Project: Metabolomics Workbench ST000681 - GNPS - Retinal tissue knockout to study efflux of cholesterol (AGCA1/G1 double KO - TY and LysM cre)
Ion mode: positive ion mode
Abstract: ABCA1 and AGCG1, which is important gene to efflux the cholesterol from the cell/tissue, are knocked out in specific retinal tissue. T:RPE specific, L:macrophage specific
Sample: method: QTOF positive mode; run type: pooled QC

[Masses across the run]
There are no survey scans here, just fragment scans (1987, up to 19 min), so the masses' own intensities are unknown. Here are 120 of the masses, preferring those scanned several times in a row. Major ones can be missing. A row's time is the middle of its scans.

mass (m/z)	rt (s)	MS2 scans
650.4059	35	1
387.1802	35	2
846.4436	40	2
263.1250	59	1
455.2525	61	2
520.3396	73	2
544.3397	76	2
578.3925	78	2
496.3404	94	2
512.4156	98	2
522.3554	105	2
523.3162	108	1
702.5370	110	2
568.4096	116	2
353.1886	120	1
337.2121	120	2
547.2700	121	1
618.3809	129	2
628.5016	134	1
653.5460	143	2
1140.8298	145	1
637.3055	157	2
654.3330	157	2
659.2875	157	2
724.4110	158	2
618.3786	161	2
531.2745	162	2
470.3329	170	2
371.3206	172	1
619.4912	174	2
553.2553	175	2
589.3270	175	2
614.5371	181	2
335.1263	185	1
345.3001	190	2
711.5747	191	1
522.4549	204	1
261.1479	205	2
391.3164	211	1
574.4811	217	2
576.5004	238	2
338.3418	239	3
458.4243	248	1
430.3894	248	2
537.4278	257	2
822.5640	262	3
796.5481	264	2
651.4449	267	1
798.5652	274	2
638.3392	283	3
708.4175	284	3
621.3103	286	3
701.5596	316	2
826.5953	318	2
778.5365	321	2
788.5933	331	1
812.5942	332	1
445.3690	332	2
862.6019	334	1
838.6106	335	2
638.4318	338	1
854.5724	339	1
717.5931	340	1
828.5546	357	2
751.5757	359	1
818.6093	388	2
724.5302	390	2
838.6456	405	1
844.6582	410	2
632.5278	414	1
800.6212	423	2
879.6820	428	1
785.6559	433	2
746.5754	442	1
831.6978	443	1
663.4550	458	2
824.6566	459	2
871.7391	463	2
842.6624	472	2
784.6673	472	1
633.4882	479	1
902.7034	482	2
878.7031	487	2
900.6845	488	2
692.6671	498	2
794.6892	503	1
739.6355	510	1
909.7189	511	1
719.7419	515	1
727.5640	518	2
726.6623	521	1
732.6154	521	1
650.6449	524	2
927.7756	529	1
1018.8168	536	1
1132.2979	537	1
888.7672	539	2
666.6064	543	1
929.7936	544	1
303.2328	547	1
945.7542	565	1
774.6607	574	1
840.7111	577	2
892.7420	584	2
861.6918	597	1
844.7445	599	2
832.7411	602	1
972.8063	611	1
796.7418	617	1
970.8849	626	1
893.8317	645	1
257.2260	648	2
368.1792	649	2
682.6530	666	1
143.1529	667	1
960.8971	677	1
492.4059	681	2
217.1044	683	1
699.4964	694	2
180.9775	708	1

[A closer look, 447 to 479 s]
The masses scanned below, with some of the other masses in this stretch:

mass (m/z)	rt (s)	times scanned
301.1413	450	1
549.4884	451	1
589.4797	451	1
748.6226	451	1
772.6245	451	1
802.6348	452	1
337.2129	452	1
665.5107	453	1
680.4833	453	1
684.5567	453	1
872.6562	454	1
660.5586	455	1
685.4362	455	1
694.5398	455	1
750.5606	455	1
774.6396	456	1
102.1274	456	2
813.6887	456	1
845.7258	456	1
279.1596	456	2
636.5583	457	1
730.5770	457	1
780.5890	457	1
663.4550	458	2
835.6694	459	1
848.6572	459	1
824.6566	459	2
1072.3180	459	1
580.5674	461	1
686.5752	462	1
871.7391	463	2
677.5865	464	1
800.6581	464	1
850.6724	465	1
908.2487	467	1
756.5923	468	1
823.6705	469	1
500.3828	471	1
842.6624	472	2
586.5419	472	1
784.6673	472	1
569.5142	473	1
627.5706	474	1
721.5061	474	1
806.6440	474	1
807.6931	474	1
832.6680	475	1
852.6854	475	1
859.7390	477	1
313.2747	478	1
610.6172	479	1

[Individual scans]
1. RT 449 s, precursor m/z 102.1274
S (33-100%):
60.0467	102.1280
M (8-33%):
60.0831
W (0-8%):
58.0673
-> Tentative composition C6H16N+. Much of the strong signal is not assigned to this ion.

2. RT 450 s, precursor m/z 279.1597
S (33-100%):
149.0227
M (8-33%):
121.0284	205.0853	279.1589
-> Tentatively Dibutyl phthalate, CCCCOC(=O)c1ccccc1C(=O)OCCCC or a related isomer (C16H22O4, [M+H]+). Estimated probability 0.52. Class: Benzene and substituted derivatives.
Peak formulas, by exact mass: 279.1589 precursor | 205.0853 C12H13O3+ (loss of C4H10O) | 149.0227 C8H5O3+ | 121.0284 C7H5O2+

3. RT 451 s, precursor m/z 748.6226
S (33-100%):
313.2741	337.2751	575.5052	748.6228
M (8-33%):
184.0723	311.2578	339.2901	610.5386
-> Probably PC O-34:0, C42H86NO7P, as [M+H]+. A better scan would help confirm this. Estimated probability 0.75.
Peak formulas, by exact mass: 748.6228 precursor | 339.2901 C21H39O3+ | 313.2741 C19H37O3+ | 311.2578 C19H35O3+ | 184.0723 C5H15NO4P+

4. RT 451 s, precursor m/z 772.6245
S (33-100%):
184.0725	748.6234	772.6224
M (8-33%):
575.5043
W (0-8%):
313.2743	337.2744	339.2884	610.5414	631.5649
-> Lipid: PC O-36:2 (C44H86NO7P, [M+H]+). Only the total of carbons and double bonds is known.
Peak formulas, by exact mass: 772.6224 precursor | 631.5649 C41H75O4+ | 575.5043 C37H67O4+ | 339.2884 C21H39O3+ | 337.2744 C21H37O3+ | 313.2743 C19H37O3+ | 184.0725 C5H15NO4P+

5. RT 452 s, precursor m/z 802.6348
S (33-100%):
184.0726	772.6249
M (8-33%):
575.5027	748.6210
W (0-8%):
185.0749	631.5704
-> Lipid: PC 37:1 (C45H88NO8P, [M+H]+).
Peak formulas, by exact mass: 772.6249 C44H87NO7P+ (loss of CH2O) | 748.6210 C42H87NO7P+ (loss of C3H2O) | 575.5027 C37H67O4+ | 184.0726 C5H15NO4P+

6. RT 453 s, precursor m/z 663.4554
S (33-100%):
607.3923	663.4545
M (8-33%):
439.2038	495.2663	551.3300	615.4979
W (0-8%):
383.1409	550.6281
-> Formula C42H63O4P, ion [M+H]+. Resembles Tris(2,4-di-tert-butylphenyl)phosphate (CC(C)(C)c1ccc(OP(=O)(Oc2ccc(C(C)(C)C)cc2C(C)(C)C)Oc2ccc(C(C)(C)C)cc2C(C)(C)C)c(C(C)(C)C)c1) but not peak for peak; possibly an isomer. Compound class: Organic phosphoric acids and derivatives.
Peak formulas, by exact mass: 663.4545 precursor | 607.3923 C38H56O4P+ (loss of C4H8) | 551.3300 C34H48O4P+ | 495.2663 C30H40O4P+ | 439.2038 C26H32O4P+ | 383.1409 C22H24O4P+

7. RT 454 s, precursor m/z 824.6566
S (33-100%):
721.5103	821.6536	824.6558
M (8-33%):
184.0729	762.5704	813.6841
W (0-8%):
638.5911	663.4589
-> Tentative composition C48H91NO7P+. A better scan would help confirm this.

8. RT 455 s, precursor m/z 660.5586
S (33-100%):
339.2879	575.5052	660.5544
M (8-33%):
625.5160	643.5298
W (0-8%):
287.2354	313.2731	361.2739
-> Tentative composition C41H74NO5+. Estimated probability 0.70. Class: Glycerolipids.
Peak formulas, by exact mass: 660.5544 precursor | 643.5298 C41H71O5+ (loss of NH3) | 625.5160 C41H69O4+ (loss of H2O + NH3) | 361.2739 C23H37O3+ | 339.2879 C21H39O3+ | 313.2731 C19H37O3+ | 287.2354 C20H31O+

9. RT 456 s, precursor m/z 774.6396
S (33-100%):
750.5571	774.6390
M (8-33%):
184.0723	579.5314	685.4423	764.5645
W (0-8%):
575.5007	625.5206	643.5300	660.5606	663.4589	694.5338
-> Lipid: PC O-36:1 (C44H88NO7P, [M+H]+).
Peak formulas, by exact mass: 774.6390 precursor | 625.5206 C34H74O7P+ | 579.5314 C37H71O4+ | 184.0723 C5H15NO4P+

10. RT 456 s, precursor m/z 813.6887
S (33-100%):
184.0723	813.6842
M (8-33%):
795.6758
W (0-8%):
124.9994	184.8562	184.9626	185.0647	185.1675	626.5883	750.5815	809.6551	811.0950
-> SM 42:2;O2, C47H93N2O6P, [M+H]+; sphingomyelin by its class-specific fragments.
Peak formulas, by exact mass: 813.6842 precursor | 795.6758 C47H92N2O5P+ (loss of H2O) | 184.0723 C5H15NO4P+ | 124.9994 C2H6O4P+

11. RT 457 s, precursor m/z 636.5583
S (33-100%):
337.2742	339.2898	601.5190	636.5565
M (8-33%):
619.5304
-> The fragments point to diacylglycerol: DG 18:1_18:2, C39H70O5, [M+NH4]+. Double-bond positions are not determined.
Peak formulas, by exact mass: 636.5565 precursor | 619.5304 C39H71O5+ (loss of NH3) | 601.5190 C39H69O4+ (loss of H2O + NH3) | 339.2898 C21H39O3+ | 337.2742 C21H37O3+

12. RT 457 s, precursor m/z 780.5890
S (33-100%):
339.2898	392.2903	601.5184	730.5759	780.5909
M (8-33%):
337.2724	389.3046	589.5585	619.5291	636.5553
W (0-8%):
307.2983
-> Ion formula C45H83NO7P+; adduct and structure open. Estimated probability 0.94. Class: Glycerophospholipids.
Peak formulas, by exact mass: 780.5909 precursor | 730.5759 C41H81NO7P+ (loss of C4H2) | 601.5184 C39H69O4+ | 392.2903 C20H43NO4P+ | 389.3046 C25H41O3+ | 339.2898 C21H39O3+ | 337.2724 C21H37O3+ | 307.2983 C21H39O+

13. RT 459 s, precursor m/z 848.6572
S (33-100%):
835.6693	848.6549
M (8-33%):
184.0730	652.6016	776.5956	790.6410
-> Tentative composition C50H91NO7P+. This spectrum alone may not be enough to confirm it. Estimated probability 0.60.
Peak formulas, by exact mass: 848.6549 precursor | 790.6410 C48H89NO5P+ (loss of C2H2O2) | 776.5956 C46H83NO6P+ (loss of C4H8O) | 652.6016 C44H78NO2+ | 184.0730 C5H15NO4P+

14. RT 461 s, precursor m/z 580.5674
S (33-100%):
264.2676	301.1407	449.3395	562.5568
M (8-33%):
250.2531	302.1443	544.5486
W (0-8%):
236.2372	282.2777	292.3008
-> [M+H]+ of Cer 18:1;O2/19:0, C37H73NO3 (rule-based lipid annotation). Double-bond positions are not determined.
Peak formulas, by exact mass: 562.5568 C37H72NO2+ (loss of H2O) | 544.5486 C37H70NO+ (loss of 2 H2O) | 292.3008 C20H38N+ | 282.2777 C18H36NO+ | 264.2676 C18H34N+ | 250.2531 C17H32N+ | 236.2372 C16H30N+

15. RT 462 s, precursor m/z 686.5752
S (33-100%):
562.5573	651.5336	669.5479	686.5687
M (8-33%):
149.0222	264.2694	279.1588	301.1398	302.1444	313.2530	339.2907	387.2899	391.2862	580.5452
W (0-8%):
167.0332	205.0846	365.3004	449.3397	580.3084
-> Tentative composition C43H76NO5+. Estimated probability 0.83. Class: Glycerolipids.
Peak formulas, by exact mass: 686.5687 precursor | 669.5479 C43H73O5+ (loss of NH3) | 651.5336 C43H71O4+ (loss of H2O + NH3) | 580.5452 C40H70NO+ | 562.5573 C37H72NO2+ | 391.2862 C24H39O4+ | 387.2899 C25H39O3+ | 339.2907 C21H39O3+ | 313.2530 C22H33O+ | 279.1588 C16H23O4+ | 264.2694 C18H34N+ | 205.0846 C12H13O3+ | 167.0332 C8H7O4+ | 149.0222 C8H5O3+

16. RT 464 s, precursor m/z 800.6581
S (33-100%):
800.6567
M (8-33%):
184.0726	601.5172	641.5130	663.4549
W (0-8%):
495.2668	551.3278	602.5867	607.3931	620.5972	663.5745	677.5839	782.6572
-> Level 3: PC O-38:2 | C46H90NO7P | [M+H]+.
Peak formulas, by exact mass: 800.6567 precursor | 677.5839 C39H82O6P+ | 663.5745 C45H75O3+ | 620.5972 C40H78NO3+ | 602.5867 C40H76NO2+ | 184.0726 C5H15NO4P+

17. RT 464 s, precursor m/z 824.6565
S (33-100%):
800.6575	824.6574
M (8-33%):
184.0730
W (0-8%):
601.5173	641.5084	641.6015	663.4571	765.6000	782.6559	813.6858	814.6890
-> [M+H]+ of PC O-40:4, C48H90NO7P (rule-based lipid annotation).
Peak formulas, by exact mass: 824.6574 precursor | 601.5173 C39H69O4+ | 184.0730 C5H15NO4P+

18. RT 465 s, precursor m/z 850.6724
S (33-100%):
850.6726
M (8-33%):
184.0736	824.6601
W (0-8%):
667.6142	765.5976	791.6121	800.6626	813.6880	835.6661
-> Level 3: PC O-42:5 | C50H92NO7P | [M+H]+.
Peak formulas, by exact mass: 850.6726 precursor | 765.5976 C49H82O4P+ | 184.0736 C5H15NO4P+

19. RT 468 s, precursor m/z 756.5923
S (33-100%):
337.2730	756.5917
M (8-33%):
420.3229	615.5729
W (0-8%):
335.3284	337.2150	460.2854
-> C43H83NO7P+; most likely C43H82NO7P as [M+H]+. No structure assigned. Estimated probability 0.99. Class: Glycerophospholipids.
Peak formulas, by exact mass: 756.5917 precursor | 615.5729 C41H75O3+ | 420.3229 C22H47NO4P+ | 337.2730 C21H37O3+ | 335.3284 C23H43O+

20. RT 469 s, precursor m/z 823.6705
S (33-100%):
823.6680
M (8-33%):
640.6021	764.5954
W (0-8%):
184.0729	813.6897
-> C46H93N2NaO6P+; most likely C46H93N2O6P as [M+Na]+. No structure assigned. Estimated probability 0.97. Class: Sphingolipids.
Peak formulas, by exact mass: 823.6680 precursor | 764.5954 C43H84NNaO6P+ (loss of C3H9N)

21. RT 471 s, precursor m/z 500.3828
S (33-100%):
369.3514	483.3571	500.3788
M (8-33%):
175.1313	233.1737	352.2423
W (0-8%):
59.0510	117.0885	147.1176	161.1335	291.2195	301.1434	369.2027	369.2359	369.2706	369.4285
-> Ranked ion formulas (unconfirmed): C30H50N3O3+ 0.31; C28H51N3NaO3+ 0.16.

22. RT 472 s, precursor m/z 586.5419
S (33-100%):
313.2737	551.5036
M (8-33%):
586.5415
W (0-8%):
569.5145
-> Fragments are those of a diacylglycerol. Mass fits DG 16:0_16:0, C35H68O5, as [M+NH4]+.
Peak formulas, by exact mass: 586.5415 precursor | 569.5145 C35H69O5+ (loss of NH3) | 551.5036 C35H67O4+ (loss of H2O + NH3) | 313.2737 C19H37O3+

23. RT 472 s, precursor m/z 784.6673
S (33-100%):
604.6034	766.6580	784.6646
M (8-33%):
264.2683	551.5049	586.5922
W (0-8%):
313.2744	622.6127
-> C46H90NO8+; most likely C46H89NO8 as [M+H]+. No structure assigned. Estimated probability 1.00. Class: Sphingolipids.
Peak formulas, by exact mass: 784.6646 precursor | 766.6580 C46H88NO7+ (loss of H2O) | 622.6127 C40H80NO3+ | 604.6034 C40H78NO2+ | 586.5922 C40H76NO+ | 551.5049 C35H67O4+ | 313.2744 C19H37O3+ | 264.2683 C18H34N+

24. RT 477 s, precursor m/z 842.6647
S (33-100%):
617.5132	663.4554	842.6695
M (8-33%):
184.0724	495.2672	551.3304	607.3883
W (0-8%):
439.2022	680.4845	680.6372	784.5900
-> Tentative composition C48H93NO8P+.

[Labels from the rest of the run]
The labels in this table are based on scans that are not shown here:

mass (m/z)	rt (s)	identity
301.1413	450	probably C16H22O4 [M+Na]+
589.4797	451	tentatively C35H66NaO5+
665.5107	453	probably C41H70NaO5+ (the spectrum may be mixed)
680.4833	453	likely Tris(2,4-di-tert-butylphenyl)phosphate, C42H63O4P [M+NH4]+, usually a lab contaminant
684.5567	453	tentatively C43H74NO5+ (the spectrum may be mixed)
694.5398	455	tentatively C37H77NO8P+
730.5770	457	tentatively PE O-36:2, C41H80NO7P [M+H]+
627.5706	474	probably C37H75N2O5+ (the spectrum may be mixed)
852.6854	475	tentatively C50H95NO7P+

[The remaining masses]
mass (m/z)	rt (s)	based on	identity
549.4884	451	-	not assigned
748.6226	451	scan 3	likely PC O-34:0, C42H86NO7P [M+H]+
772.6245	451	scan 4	PC O-36:2, C44H86NO7P [M+H]+
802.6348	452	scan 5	PC 37:1, C45H88NO8P [M+H]+
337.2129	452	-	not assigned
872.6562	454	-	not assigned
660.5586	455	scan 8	tentatively C41H74NO5+
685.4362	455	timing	probably [M+Na]+ of the molecule that gives 680.4833 (likely Tris(2,4-di-tert-butylphenyl)phosphate), usually a lab contaminant
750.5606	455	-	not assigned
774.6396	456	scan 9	PC O-36:1, C44H88NO7P [M+H]+
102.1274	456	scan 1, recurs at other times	tentatively C6H16N+ (the spectrum may be mixed) (perhaps background, or a peak's tail)
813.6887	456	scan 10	SM 42:2;O2, C47H93N2O6P [M+H]+
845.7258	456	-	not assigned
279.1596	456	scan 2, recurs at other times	tentatively Dibutyl phthalate or an isomer, C16H22O4 [M+H]+, usually a lab contaminant (perhaps background, or a peak's tail)
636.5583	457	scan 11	DG 18:1_18:2, C39H70O5 [M+NH4]+
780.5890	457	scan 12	C45H83NO7P+
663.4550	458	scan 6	tentatively Tris(2,4-di-tert-butylphenyl)phosphate or an isomer, C42H63O4P [M+H]+, usually a lab contaminant
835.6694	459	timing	probably [M+Na]+ of the molecule that gives 813.6887 (SM 42:2;O2)
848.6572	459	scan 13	tentatively C50H91NO7P+
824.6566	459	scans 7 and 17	PC O-40:4, C48H90NO7P [M+H]+
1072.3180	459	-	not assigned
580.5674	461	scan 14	Cer 18:1;O2/19:0, C37H73NO3 [M+H]+
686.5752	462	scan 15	tentatively C43H76NO5+
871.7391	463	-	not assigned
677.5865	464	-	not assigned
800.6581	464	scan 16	PC O-38:2, C46H90NO7P [M+H]+
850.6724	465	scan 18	PC O-42:5, C50H92NO7P [M+H]+
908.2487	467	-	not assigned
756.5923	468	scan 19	probably C43H82NO7P [M+H]+
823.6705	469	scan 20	probably C46H93N2O6P [M+Na]+
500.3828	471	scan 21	not assigned
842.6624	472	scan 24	tentatively C48H93NO8P+
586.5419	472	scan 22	DG 16:0_16:0, C35H68O5 [M+NH4]+
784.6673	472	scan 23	probably C46H89NO8 [M+H]+
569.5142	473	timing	probably [M+H]+ of the molecule that gives 586.5419 (DG 16:0_16:0)
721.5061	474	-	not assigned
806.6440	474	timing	probably [M+Na]+ of the molecule that gives 784.6673 (C46H89NO8)
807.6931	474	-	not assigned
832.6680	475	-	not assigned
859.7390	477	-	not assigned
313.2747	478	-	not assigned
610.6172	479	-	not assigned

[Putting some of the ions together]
- At 453 s, 2 masses probably come from one molecule, likely Tris(2,4-di-tert-butylphenyl)phosphate (C42H63O4P), usually a lab contaminant: 680.4833 [M+NH4]+ and 685.4362 [M+Na]+.
- At 456 s, 2 masses probably come from one molecule, SM 42:2;O2 (C47H93N2O6P): 813.6887 [M+H]+ and 835.6694 [M+Na]+.
- At 472 s, 2 masses probably come from one molecule, DG 16:0_16:0 (C35H68O5): 586.5419 [M+NH4]+ and 569.5142 [M+H]+.
- At 472 s, 2 masses probably come from one molecule, C46H89NO8: 784.6673 [M+H]+ and 806.6440 [M+Na]+.